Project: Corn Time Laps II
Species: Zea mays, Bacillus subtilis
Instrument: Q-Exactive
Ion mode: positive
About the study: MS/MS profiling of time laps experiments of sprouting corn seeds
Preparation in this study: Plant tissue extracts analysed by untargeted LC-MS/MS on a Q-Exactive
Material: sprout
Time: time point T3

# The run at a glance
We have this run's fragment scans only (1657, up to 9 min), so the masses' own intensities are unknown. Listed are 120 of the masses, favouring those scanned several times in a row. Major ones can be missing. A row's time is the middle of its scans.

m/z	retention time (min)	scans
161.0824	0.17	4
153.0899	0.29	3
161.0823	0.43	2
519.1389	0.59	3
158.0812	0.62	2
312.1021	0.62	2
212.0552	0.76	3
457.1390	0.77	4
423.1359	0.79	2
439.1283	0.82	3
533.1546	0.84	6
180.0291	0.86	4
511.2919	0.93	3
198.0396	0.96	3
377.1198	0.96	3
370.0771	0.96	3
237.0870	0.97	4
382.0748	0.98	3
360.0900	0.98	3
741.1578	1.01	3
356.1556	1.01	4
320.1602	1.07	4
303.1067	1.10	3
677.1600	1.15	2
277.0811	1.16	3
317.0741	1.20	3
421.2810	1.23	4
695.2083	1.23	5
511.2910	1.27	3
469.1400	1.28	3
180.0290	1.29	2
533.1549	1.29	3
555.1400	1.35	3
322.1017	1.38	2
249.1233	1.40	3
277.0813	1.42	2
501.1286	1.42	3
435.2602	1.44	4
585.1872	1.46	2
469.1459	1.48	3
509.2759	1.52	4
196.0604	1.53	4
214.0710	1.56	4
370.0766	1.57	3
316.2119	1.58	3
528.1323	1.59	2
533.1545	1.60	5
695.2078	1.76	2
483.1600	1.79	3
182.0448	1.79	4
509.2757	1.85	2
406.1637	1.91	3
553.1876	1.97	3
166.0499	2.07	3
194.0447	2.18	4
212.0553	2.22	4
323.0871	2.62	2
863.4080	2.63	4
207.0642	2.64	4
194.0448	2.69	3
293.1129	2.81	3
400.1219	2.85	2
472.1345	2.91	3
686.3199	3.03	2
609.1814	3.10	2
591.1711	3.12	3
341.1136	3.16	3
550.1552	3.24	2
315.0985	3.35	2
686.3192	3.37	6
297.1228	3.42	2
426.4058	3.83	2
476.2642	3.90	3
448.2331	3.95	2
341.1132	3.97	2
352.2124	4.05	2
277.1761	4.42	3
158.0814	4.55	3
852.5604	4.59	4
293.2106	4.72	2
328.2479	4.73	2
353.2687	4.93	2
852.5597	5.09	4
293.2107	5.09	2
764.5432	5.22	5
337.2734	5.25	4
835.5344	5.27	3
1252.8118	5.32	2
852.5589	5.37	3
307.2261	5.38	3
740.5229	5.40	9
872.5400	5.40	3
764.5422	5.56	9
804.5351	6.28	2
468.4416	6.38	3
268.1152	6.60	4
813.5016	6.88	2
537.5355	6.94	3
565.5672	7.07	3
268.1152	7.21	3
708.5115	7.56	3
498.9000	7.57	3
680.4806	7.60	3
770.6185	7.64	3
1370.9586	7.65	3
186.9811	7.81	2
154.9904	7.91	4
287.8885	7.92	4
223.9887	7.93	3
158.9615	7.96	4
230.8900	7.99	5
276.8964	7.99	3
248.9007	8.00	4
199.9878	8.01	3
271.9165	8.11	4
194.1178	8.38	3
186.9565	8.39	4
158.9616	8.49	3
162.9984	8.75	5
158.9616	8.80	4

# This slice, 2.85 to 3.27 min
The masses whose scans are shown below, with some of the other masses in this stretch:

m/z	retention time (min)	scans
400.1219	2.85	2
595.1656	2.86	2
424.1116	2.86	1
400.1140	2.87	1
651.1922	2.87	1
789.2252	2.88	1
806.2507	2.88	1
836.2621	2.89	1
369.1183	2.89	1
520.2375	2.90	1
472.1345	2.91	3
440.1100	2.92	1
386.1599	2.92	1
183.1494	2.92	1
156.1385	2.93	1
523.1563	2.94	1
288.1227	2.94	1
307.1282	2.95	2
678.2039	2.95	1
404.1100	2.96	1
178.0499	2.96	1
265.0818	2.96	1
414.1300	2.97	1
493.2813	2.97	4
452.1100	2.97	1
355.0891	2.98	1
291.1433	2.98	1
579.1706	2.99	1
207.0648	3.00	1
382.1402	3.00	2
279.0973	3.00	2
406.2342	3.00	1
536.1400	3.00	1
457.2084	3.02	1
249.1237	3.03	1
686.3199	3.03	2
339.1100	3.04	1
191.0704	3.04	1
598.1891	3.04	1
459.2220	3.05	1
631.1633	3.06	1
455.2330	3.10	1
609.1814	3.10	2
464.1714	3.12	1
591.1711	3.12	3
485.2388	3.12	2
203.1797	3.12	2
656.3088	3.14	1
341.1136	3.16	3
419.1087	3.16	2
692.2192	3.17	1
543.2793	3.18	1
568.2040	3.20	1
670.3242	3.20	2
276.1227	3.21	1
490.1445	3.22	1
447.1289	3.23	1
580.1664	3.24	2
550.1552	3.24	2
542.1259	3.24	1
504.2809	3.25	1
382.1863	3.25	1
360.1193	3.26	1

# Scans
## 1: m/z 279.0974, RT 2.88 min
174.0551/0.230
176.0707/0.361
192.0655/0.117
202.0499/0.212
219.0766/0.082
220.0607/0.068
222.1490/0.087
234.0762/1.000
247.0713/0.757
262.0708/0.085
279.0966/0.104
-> Ion formula C13H15N2O5+; adduct and structure open.
Peaks:
279.0966 = precursor
262.0708 = C13H12NO5+
247.0713 = C12H11N2O4+
234.0762 = C12H12NO4+
220.0607 = C11H10NO4+
219.0766 = C11H11N2O3+
202.0499 = C11H8NO3+
192.0655 = C10H10NO3+
176.0707 = C10H10NO2+
174.0551 = C10H8NO2+

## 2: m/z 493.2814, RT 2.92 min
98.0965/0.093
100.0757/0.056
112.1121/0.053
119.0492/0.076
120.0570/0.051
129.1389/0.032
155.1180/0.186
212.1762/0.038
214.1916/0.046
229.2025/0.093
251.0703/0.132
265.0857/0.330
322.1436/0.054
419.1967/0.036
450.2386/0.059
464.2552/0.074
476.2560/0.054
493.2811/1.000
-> [M+H]+ of C28H36N4O4; a weak lead is O=C1C2c3cc(ccc3OC2c2ccc(O)cc2)C2CC(O)=NCCCN1CCCCNCCCN2 or something close to it. Likely class: 2-arylbenzofuran flavonoids.
Chance of each structure for C28H36N4O4 [M+H]+:
O=C1C2c3cc(ccc3OC2c2ccc(O)cc2)C2CC(O)=NCCCN1CCCCNCCCN2 0.35
O=C1CC2NCCCNCCCCN(CCCN1)C(=O)C=Cc1ccc(O)c(c1)Oc1ccc2cc1 0.12
O=C1CC2NCCCNCCCCN(CCCN1)C(=O)C1c3c(cccc32)OC1c1ccc(O)cc1 0.11
O=C1CC2NCCCCNCCCN(CCCN1)C(=O)C1c3cc2ccc3OC1c1ccc(O)cc1 0.06
something else 0.36
Peaks:
493.2811 = precursor
476.2560 = C28H34N3O4+
464.2552 = C27H34N3O4+
450.2386 = C26H32N3O4+
419.1967 = C25H27N2O4+
322.1436 = C20H20NO3+
265.0857 = C17H13O3+
251.0703 = C16H11O3+
229.2025 = C11H25N4O+
214.1916 = C11H24N3O+
212.1762 = C11H22N3O+
155.1180 = C8H15N2O+
129.1389 = C7H17N2+
120.0570 = C8H8O+•
119.0492 = C8H7O+
112.1121 = C7H14N+
100.0757 = C5H10NO+
98.0965 = C6H12N+

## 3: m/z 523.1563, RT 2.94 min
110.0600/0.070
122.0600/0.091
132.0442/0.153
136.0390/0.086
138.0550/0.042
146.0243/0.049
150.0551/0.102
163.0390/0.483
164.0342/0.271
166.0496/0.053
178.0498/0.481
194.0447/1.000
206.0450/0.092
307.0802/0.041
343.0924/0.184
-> Neutral losses: C6H12O6 to 343.0924. Ranked ion formulas (unconfirmed): C23H27N2O12+, score 0.75. Assuming C23H27N2O12+: fragment formulas: 343.0924 C17H15N2O6+, 307.0802 C15H15O7+, 206.0450 C10H8NO4+, 194.0447 C9H8NO4+, 178.0498 C9H8NO3+, 166.0496 C8H8NO3+, 164.0342 C8H6NO3+, 163.0390 C9H7O3+, 150.0551 C8H8NO2+, 138.0550 C7H8NO2+, 136.0390 C7H6NO2+, 132.0442 C8H6NO+, 122.0600 C7H8NO+, 110.0600 C6H8NO+. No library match.

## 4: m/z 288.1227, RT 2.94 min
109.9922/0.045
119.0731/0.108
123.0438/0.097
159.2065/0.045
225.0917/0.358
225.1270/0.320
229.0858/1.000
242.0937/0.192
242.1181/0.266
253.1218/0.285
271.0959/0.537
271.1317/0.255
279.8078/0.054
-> Ion formula C16H18NO4+; adduct and structure open. Likely class: Benzene and substituted derivatives.
Peaks:
271.0959 = C16H15O4+
242.1181 = C15H16NO2+
242.0937 = C15H14O3+•
229.0858 = C14H13O3+
225.0917 = C15H13O2+
123.0438 = C7H7O2+
119.0731 = C8H9N+•

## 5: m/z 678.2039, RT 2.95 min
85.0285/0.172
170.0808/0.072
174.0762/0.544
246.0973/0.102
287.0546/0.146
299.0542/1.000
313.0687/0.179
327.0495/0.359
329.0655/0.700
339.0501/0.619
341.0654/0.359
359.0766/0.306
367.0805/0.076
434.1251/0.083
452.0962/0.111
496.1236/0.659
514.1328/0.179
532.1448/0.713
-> Ion C31H36NO16+, likely [M+H]+ of C31H35NO16; structure open.
Peaks:
532.1448 = C25H26NO12+
514.1328 = C25H24NO11+
496.1236 = C25H22NO10+
452.0962 = C23H18NO9+
434.1251 = C24H20NO7+
367.0805 = C20H15O7+
359.0766 = C18H15O8+
341.0654 = C18H13O7+
339.0501 = C18H11O7+
329.0655 = C17H13O7+
327.0495 = C17H11O7+
299.0542 = C16H11O6+
287.0546 = C15H11O6+
246.0973 = C10H16NO6+
174.0762 = C7H12NO4+
170.0808 = C8H12NO3+
85.0285 = C4H5O2+

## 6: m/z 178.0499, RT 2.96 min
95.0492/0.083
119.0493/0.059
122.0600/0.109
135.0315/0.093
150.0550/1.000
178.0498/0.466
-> Ion formula C9H8NO3+; adduct and structure open.
Peaks:
178.0498 = precursor
150.0550 = C8H8NO2+
122.0600 = C7H8NO+
119.0493 = C8H7O+
95.0492 = C6H7O+

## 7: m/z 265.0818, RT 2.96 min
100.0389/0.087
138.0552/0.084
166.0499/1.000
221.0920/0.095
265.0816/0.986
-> Ion formula probably C12H13N2O5+.
Peaks:
265.0816 = precursor
221.0920 = C11H13N2O3+
166.0499 = C8H8NO3+
138.0552 = C7H8NO2+
100.0389 = C4H6NO2+

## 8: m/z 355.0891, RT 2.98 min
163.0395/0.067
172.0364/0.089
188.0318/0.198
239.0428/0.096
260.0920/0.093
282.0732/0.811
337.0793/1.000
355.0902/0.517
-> Ion formula probably C16H16N2NaO6+.
Peaks:
355.0902 = precursor
337.0793 = C16H14N2NaO5+
282.0732 = C14H13NNaO4+
260.0920 = C14H14NO4+
239.0428 = C11H8N2NaO3+
188.0318 = C8H7NNaO3+
172.0364 = C8H7NNaO2+
163.0395 = C9H7O3+

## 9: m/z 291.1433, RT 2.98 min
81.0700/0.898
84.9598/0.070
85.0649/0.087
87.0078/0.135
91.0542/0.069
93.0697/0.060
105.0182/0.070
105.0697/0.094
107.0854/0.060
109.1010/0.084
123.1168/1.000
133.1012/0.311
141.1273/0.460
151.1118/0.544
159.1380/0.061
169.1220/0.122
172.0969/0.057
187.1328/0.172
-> Ion C13H23O7+, likely [M+H]+ of C13H22O7; structure open.
Peaks:
187.1328 = C10H19O3+
169.1220 = C10H17O2+
159.1380 = C9H19O2+
151.1118 = C10H15O+
141.1273 = C9H17O+
133.1012 = C10H13+
123.1168 = C9H15+
109.1010 = C8H13+
107.0854 = C8H11+
105.0697 = C8H9+
105.0182 = C3H5O4+
93.0697 = C7H9+
91.0542 = C7H7+
87.0078 = C3H3O3+
85.0649 = C5H9O+
81.0700 = C6H9+

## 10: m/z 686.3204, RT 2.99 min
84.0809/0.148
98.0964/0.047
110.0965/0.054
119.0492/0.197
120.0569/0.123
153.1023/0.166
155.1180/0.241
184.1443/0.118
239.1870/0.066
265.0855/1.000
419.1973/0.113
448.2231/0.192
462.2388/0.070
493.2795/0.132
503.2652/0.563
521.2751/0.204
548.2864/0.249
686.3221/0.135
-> Small ions: 155.1180 C8H15N2O+, 153.1023 C8H13N2O+, 110.0965 C7H12N+, 84.0809 C5H10N+. No formula scored well. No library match.

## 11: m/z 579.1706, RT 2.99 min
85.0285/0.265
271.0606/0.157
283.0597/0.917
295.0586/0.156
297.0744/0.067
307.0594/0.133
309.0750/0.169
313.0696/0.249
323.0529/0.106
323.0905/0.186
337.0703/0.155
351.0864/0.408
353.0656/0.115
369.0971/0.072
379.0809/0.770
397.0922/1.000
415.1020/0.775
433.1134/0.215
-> [M+H]+ of C27H30O14; a weak lead is isovitexin 2''-O-rhamnoside, CC1OC(OC2C(c3c(O)cc4oc(-c5ccc(O)cc5)cc(=O)c4c3O)OC(CO)C(O)C2O)C(O)C(O)C1O or something close to it.
Peaks:
433.1134 = C21H21O10+
415.1020 = C21H19O9+
397.0922 = C21H17O8+
369.0971 = C20H17O7+
353.0656 = C19H13O7+
351.0864 = C20H15O6+
337.0703 = C19H13O6+
323.0905 = C19H15O5+
313.0696 = C17H13O6+
309.0750 = C18H13O5+
307.0594 = C18H11O5+
297.0744 = C17H13O5+
283.0597 = C16H11O5+
271.0606 = C15H11O5+
85.0285 = C4H5O2+

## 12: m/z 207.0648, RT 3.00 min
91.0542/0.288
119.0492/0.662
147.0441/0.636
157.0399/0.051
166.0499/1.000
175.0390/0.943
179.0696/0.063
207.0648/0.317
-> [M+H-H2O]+ of C11H12O5, probably Sinapic acid, COc1cc(C=CC(=O)O)cc(OC)c1O. Likely class: Cinnamic acids and derivatives.
Chance of each structure for C11H12O5 [M+H-H2O]+:
Sinapic acid, COc1cc(C=CC(=O)O)cc(OC)c1O 0.90
something else 0.10
Peaks:
207.0648 = precursor
179.0696 = C10H11O3+
175.0390 = C10H7O3+
147.0441 = C9H7O2+ coumaroyl acylium
119.0492 = C8H7O+
91.0542 = C7H7+ benzyl/tropylium

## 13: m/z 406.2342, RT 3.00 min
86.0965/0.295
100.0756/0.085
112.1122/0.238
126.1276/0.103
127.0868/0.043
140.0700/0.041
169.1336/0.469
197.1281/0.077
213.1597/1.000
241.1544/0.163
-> Ion C21H32N3O5+, likely [M+H]+ of C21H31N3O5; structure open.
Peaks:
241.1544 = C12H21N2O3+
213.1597 = C11H21N2O2+
197.1281 = C10H17N2O2+
169.1336 = C9H17N2O+
140.0700 = C7H10NO2+
127.0868 = C6H11N2O+
126.1276 = C8H16N+
112.1122 = C7H14N+
100.0756 = C5H10NO+
86.0965 = C5H12N+

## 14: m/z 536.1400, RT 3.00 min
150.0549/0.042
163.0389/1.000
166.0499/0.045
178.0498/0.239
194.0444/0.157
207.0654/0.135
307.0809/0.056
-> Ion formula C24H26NO13+; adduct and structure open.
Peaks:
307.0809 = C15H15O7+
207.0654 = C11H11O4+
194.0444 = C9H8NO4+
178.0498 = C9H8NO3+
166.0499 = C8H8NO3+
163.0389 = C9H7O3+
150.0549 = C8H8NO2+

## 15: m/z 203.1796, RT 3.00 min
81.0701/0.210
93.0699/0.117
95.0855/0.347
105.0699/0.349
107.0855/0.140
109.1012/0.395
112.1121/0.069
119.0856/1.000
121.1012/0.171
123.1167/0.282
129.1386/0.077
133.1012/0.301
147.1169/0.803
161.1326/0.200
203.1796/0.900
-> Ion formula C15H23+; adduct and structure open.
Peaks:
203.1796 = precursor
161.1326 = C12H17+
147.1169 = C11H15+
133.1012 = C10H13+
123.1167 = C9H15+
121.1012 = C9H13+
119.0856 = C9H11+
109.1012 = C8H13+
107.0855 = C8H11+
105.0699 = C8H9+
95.0855 = C7H11+
93.0699 = C7H9+
81.0701 = C6H9+

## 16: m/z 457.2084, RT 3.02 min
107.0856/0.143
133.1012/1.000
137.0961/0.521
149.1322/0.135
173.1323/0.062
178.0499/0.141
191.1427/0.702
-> Ion formula C22H33O10+; adduct and structure open. Likely class: Fatty Acyls.
Peaks:
191.1427 = C13H19O+
173.1323 = C13H17+
149.1322 = C11H17+
137.0961 = C9H13O+
133.1012 = C10H13+
107.0856 = C8H11+

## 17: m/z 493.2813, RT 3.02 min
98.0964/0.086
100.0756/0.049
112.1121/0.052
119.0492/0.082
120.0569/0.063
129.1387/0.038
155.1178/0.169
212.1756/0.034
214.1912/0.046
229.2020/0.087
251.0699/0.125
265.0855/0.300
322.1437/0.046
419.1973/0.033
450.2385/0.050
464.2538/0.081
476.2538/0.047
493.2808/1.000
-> [M+H]+ of C28H36N4O4; a weak lead is O=C1C2c3cc(ccc3OC2c2ccc(O)cc2)C2CC(O)=NCCCN1CCCCNCCCN2 or something close to it. Likely class: 2-arylbenzofuran flavonoids.
Chance of each structure for C28H36N4O4 [M+H]+:
O=C1C2c3cc(ccc3OC2c2ccc(O)cc2)C2CC(O)=NCCCN1CCCCNCCCN2 0.35
O=C1CC2NCCCNCCCCN(CCCN1)C(=O)C=Cc1ccc(O)c(c1)Oc1ccc2cc1 0.12
O=C1CC2NCCCNCCCCN(CCCN1)C(=O)C1c3c(cccc32)OC1c1ccc(O)cc1 0.11
O=C1CC2NCCCCNCCCN(CCCN1)C(=O)C1c3cc2ccc3OC1c1ccc(O)cc1 0.06
something else 0.36
Peaks:
493.2808 = precursor
476.2538 = C28H34N3O4+
464.2538 = C27H34N3O4+
450.2385 = C26H32N3O4+
419.1973 = C25H27N2O4+
322.1437 = C20H20NO3+
265.0855 = C17H13O3+
251.0699 = C16H11O3+
229.2020 = C11H25N4O+
214.1912 = C11H24N3O+
212.1756 = C11H22N3O+
155.1178 = C8H15N2O+
129.1387 = C7H17N2+
120.0569 = C8H8O+•
119.0492 = C8H7O+
112.1121 = C7H14N+
100.0756 = C5H10NO+
98.0964 = C6H12N+

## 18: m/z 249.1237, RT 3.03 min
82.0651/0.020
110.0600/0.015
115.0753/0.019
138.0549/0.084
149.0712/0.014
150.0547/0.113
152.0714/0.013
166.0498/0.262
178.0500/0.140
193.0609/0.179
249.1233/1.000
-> Ion C13H17N2O3+, likely [M+H]+ of C13H16N2O3; structure open.
Peaks:
249.1233 = precursor
193.0609 = C9H9N2O3+
178.0500 = C9H8NO3+
166.0498 = C8H8NO3+
152.0714 = C8H10NO2+
150.0547 = C8H8NO2+
149.0712 = C8H9N2O+
138.0549 = C7H8NO2+
115.0753 = C6H11O2+
110.0600 = C6H8NO+
82.0651 = C5H8N+

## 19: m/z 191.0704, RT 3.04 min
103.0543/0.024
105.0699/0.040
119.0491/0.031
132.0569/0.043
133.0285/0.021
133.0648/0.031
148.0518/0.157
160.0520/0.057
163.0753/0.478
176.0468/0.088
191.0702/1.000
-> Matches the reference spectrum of 3,4-Dimethoxycinnamic acid. Formula C11H12O4, ion [M+H-H2O]+, structure COc1ccc(C=CC(=O)O)cc1OC. Compound class: Cinnamic acids and derivatives.
Peaks:
191.0702 = precursor
176.0468 = C10H8O3+•
163.0753 = C10H11O2+
160.0520 = C10H8O2+•
148.0518 = C9H8O2+•
133.0648 = C9H9O+
133.0285 = C8H5O2+
119.0491 = C8H7O+
105.0699 = C8H9+
103.0543 = C8H7+

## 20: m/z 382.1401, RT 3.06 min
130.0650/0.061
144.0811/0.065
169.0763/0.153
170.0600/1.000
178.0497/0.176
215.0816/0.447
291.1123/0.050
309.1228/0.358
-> Ion C20H20N3O5+, likely [M+H]+ of C20H19N3O5; structure open.
Peaks:
309.1228 = C18H17N2O3+
291.1123 = C18H15N2O2+
215.0816 = C12H11N2O2+
178.0497 = C9H8NO3+
170.0600 = C11H8NO+
169.0763 = C11H9N2+
144.0811 = C10H10N+
130.0650 = C9H8N+

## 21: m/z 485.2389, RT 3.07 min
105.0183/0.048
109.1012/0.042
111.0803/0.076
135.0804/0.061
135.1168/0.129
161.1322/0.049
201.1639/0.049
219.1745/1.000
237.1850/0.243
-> Ion formula C24H37O10+; adduct and structure open. Likely class: Prenol lipids.
Peaks:
237.1850 = C15H25O2+
219.1745 = C15H23O+
201.1639 = C15H21+
161.1322 = C12H17+
135.1168 = C10H15+
135.0804 = C9H11O+
111.0803 = C7H11O+
109.1012 = C8H13+
105.0183 = C3H5O4+

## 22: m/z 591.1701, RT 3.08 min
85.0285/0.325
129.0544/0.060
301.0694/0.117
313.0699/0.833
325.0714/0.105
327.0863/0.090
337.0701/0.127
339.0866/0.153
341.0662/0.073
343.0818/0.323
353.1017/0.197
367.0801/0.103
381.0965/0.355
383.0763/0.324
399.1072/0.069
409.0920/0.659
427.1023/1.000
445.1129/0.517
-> Level 3: related to the [M+H]+ ion of a known compound, CC1OC(c2c(O)cc3oc(-c4ccc(O)cc4)cc(=O)c3c2O)C(OC2OC(C)C(O)C(O)C2O)C(O)C1=O, with +CH2O (+30.0106 Da). Ion C28H31O14+, neutral C28H30O14. Treat the relationship as a lead only.
Peaks:
445.1129 = C22H21O10+
427.1023 = C22H19O9+
409.0920 = C22H17O8+
399.1072 = C21H19O8+
383.0763 = C20H15O8+
381.0965 = C21H17O7+
353.1017 = C20H17O6+
343.0818 = C18H15O7+
341.0662 = C18H13O7+
339.0866 = C19H15O6+
337.0701 = C19H13O6+
327.0863 = C18H15O6+
325.0714 = C18H13O6+
313.0699 = C17H13O6+
301.0694 = C16H13O6+
129.0544 = C6H9O3+
85.0285 = C4H5O2+

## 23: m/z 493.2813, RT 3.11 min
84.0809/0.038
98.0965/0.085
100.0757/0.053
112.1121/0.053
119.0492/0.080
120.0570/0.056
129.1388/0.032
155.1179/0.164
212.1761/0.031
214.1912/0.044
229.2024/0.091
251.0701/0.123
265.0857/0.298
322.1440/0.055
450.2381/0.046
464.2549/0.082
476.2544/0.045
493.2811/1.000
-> [M+H]+ of C28H36N4O4; a weak lead is O=C1C2c3cc(ccc3OC2c2ccc(O)cc2)C2CC(O)=NCCCN1CCCCNCCCN2 or something close to it. Likely class: 2-arylbenzofuran flavonoids.
Chance of each structure for C28H36N4O4 [M+H]+:
O=C1C2c3cc(ccc3OC2c2ccc(O)cc2)C2CC(O)=NCCCN1CCCCNCCCN2 0.35
O=C1CC2NCCCNCCCCN(CCCN1)C(=O)C=Cc1ccc(O)c(c1)Oc1ccc2cc1 0.12
O=C1CC2NCCCNCCCCN(CCCN1)C(=O)C1c3c(cccc32)OC1c1ccc(O)cc1 0.11
O=C1CC2NCCCCNCCCN(CCCN1)C(=O)C1c3cc2ccc3OC1c1ccc(O)cc1 0.06
something else 0.36
Peaks:
493.2811 = precursor
476.2544 = C28H34N3O4+
464.2549 = C27H34N3O4+
450.2381 = C26H32N3O4+
322.1440 = C20H20NO3+
265.0857 = C17H13O3+
251.0701 = C16H11O3+
229.2024 = C11H25N4O+
214.1912 = C11H24N3O+
212.1761 = C11H22N3O+
155.1179 = C8H15N2O+
129.1388 = C7H17N2+
120.0570 = C8H8O+•
119.0492 = C8H7O+
112.1121 = C7H14N+
100.0757 = C5H10NO+
98.0965 = C6H12N+
84.0809 = C5H10N+

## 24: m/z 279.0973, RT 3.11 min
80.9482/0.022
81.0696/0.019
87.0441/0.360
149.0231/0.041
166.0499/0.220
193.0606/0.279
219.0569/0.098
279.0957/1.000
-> Ranked ion formulas (unconfirmed): C13H15N2O5+, score 0.88. The first would be C13H14N2O5 as [M+H]+. Assuming C13H15N2O5+: fragment formulas: 193.0606 C9H9N2O3+, 166.0499 C8H8NO3+, 149.0231 C8H5O3+, 87.0441 C4H7O2+, 81.0696 C6H9+. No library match.

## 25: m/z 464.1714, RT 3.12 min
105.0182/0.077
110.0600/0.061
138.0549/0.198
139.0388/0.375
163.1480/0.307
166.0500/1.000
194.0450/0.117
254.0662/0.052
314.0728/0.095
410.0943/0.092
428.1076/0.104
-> Small ions: 163.1480 C12H19+, 139.0388 C7H7O3+, 138.0549 C7H8NO2+, 110.0600 C6H8NO+, 105.0182 C3H5O4+. Ranked ion formulas (unconfirmed): C26H26NO7+, score 0.36; C21H31NNaO7S+, score 0.12. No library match.

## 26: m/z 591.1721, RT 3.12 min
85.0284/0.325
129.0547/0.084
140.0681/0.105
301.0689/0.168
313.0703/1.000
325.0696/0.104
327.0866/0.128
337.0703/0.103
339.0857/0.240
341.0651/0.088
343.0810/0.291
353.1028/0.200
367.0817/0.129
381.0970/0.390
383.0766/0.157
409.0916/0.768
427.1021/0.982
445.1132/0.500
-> Ion C28H31O14+, likely [M+H]+ of C28H30O14; structure open. Likely class: Flavonoids.
Chance of each structure for C28H30O14 [M+H]+:
COc1cc(-c2cc(=O)c3c(O)c(C4OC(C)C(O)C(=O)C4OC4OC(C)C(O)C(O)C4O)c(O)cc3o2)ccc1O (in silico) 0.12
something else 0.88
Peaks:
445.1132 = C22H21O10+
427.1021 = C22H19O9+
409.0916 = C22H17O8+
383.0766 = C20H15O8+
381.0970 = C21H17O7+
367.0817 = C20H15O7+
353.1028 = C20H17O6+
343.0810 = C18H15O7+
341.0651 = C18H13O7+
339.0857 = C19H15O6+
337.0703 = C19H13O6+
327.0866 = C18H15O6+
325.0696 = C18H13O6+
313.0703 = C17H13O6+
129.0547 = C6H9O3+
85.0284 = C4H5O2+

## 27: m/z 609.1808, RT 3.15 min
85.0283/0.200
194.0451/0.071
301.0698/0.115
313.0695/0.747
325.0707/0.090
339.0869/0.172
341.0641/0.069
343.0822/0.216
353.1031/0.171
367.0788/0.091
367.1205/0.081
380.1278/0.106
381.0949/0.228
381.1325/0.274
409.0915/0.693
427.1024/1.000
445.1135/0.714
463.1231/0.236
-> [M+H]+ of C28H32O15; a weak lead is COc1cc2oc(-c3ccc(O)c(O)c3)cc(=O)c2c(O)c1C1OC(CO)C(O)C(O)C1OC1OC(C)C(O)C(O)C1O or something close to it. Likely class: Flavonoids.
Peaks:
463.1231 = C22H23O11+
445.1135 = C22H21O10+
427.1024 = C22H19O9+
381.1325 = C22H21O6+
353.1031 = C20H17O6+
343.0822 = C18H15O7+
341.0641 = C18H13O7+
339.0869 = C19H15O6+
325.0707 = C18H13O6+
313.0695 = C17H13O6+
301.0698 = C16H13O6+
85.0283 = C4H5O2+

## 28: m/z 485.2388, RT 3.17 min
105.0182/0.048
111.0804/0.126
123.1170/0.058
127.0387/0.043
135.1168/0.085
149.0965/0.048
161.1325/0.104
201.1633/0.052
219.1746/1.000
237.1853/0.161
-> Ion formula C24H37O10+; adduct and structure open. Likely class: Prenol lipids.
Peaks:
237.1853 = C15H25O2+
219.1746 = C15H23O+
201.1633 = C15H21+
161.1325 = C12H17+
149.0965 = C10H13O+
135.1168 = C10H15+
127.0387 = C6H7O3+
123.1170 = C9H15+
111.0804 = C7H11O+
105.0182 = C3H5O4+

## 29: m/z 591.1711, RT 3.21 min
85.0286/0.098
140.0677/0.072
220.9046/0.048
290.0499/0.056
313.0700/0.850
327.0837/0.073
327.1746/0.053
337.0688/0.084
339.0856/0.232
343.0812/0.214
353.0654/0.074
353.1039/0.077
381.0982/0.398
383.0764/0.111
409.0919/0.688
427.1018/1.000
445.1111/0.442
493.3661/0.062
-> Appears at about the same time as scan 27, and together they fit one molecule, C28H32O15, as [M+H]+ there and [M+H-H2O]+ here. That would make the ion C28H31O14+.
Chance of each structure for C28H30O14 [M+H]+:
COc1cc(-c2cc(=O)c3c(O)c(C4OC(C)C(O)C(=O)C4OC4OC(C)C(O)C(O)C4O)c(O)cc3o2)ccc1O (in silico) 0.12
something else 0.88
Peaks:
445.1111 = C22H21O10+
427.1018 = C22H19O9+
409.0919 = C22H17O8+
383.0764 = C20H15O8+
381.0982 = C21H17O7+
353.0654 = C19H13O7+
343.0812 = C18H15O7+
339.0856 = C19H15O6+
327.1746 = C24H23O+
313.0700 = C17H13O6+
85.0286 = C4H5O2+

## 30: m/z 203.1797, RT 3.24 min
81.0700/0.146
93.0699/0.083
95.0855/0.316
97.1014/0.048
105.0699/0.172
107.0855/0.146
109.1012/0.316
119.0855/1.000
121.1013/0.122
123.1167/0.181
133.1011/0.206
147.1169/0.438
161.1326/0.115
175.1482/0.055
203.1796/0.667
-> Ion formula C15H23+; adduct and structure open.
Peaks:
203.1796 = precursor
175.1482 = C13H19+
161.1326 = C12H17+
147.1169 = C11H15+
133.1011 = C10H13+
123.1167 = C9H15+
121.1013 = C9H13+
119.0855 = C9H11+
109.1012 = C8H13+
107.0855 = C8H11+
105.0699 = C8H9+
97.1014 = C7H13+
95.0855 = C7H11+
93.0699 = C7H9+
81.0700 = C6H9+

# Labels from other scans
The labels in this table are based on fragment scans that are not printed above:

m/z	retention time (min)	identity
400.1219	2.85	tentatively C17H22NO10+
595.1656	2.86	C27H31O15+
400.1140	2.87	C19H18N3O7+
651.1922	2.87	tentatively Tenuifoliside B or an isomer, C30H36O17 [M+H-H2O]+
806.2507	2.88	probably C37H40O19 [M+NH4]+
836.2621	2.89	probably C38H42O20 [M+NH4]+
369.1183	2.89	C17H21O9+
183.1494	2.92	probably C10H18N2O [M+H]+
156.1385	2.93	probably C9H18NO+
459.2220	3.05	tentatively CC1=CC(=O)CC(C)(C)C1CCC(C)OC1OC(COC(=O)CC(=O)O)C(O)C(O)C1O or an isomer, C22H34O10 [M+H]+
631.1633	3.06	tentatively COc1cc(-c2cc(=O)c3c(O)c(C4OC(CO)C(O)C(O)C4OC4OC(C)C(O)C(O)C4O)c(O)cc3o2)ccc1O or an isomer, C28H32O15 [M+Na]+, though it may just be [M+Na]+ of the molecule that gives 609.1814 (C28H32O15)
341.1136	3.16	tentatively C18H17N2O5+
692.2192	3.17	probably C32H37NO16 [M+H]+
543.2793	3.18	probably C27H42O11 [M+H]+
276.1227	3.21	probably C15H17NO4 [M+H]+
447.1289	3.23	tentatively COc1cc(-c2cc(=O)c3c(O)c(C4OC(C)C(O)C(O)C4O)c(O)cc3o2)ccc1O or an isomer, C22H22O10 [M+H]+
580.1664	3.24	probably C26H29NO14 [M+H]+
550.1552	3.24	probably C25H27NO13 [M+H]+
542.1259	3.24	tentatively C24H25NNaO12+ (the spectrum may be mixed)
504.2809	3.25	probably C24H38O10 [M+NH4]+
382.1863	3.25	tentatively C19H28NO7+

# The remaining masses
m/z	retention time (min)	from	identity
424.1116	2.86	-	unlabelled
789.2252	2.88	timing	probably [M+H]+ of the molecule that gives 806.2507 (C37H40O19)
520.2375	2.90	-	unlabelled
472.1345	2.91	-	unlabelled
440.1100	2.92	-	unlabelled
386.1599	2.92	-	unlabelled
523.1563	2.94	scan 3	unlabelled
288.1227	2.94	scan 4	C16H18NO4+
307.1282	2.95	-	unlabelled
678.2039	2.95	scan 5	probably C31H35NO16 [M+H]+
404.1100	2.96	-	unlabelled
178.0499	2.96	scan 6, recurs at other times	C9H8NO3+ (perhaps background, or a peak's tail)
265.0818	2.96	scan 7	tentatively C12H13N2O5+
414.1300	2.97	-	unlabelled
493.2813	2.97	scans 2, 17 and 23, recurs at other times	tentatively O=C1C2c3cc(ccc3OC2c2ccc(O)cc2)C2CC(O)=NCCCN1CCCCNCCCN2 or an isomer, C28H36N4O4 [M+H]+ (perhaps background, or a peak's tail)
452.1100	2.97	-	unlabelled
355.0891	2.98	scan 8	tentatively C16H16N2NaO6+
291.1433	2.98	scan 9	probably C13H22O7 [M+H]+
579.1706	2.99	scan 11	tentatively isovitexin 2''-O-rhamnoside or an isomer, C27H30O14 [M+H]+
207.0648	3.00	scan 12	likely Sinapic acid, C11H12O5 [M+H-H2O]+
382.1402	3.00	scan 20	probably C20H19N3O5 [M+H]+
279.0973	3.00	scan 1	C13H15N2O5+
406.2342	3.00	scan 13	probably C21H31N3O5 [M+H]+
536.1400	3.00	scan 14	C24H26NO13+
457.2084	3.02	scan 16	C22H33O10+
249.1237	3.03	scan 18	probably C13H16N2O3 [M+H]+
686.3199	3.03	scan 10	unlabelled
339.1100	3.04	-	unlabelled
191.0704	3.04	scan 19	putatively 3,4-Dimethoxycinnamic acid, C11H12O4 [M+H-H2O]+
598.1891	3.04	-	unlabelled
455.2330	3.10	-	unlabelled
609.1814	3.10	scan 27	tentatively COc1cc2oc(-c3ccc(O)c(O)c3)cc(=O)c2c(O)c1C1OC(CO)C(O)C(O)C1OC1OC(C)C(O)C(O)C1O or an isomer, C28H32O15 [M+H]+
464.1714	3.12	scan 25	unlabelled
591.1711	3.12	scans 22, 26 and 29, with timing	probably [M+H-H2O]+ of the molecule that gives 609.1814 (C28H32O15)
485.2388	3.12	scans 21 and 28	C24H37O10+
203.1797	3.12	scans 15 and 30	C15H23+
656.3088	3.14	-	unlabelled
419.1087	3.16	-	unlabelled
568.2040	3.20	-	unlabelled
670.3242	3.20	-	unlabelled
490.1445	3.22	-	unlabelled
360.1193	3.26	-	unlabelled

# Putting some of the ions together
- At 2.88 min, 2 masses probably come from one molecule, C37H40O19: 806.2507 [M+NH4]+ and 789.2252 [M+H]+.
- At 3.10 min, 2 masses probably come from one molecule, tentatively COc1cc2oc(-c3ccc(O)c(O)c3)cc(=O)c2c(O)c1C1OC(CO)C(O)C(O)C1OC1OC(C)C(O)C(O)C1O or an isomer (C28H32O15): 609.1814 [M+H]+ and 591.1711 [M+H-H2O]+.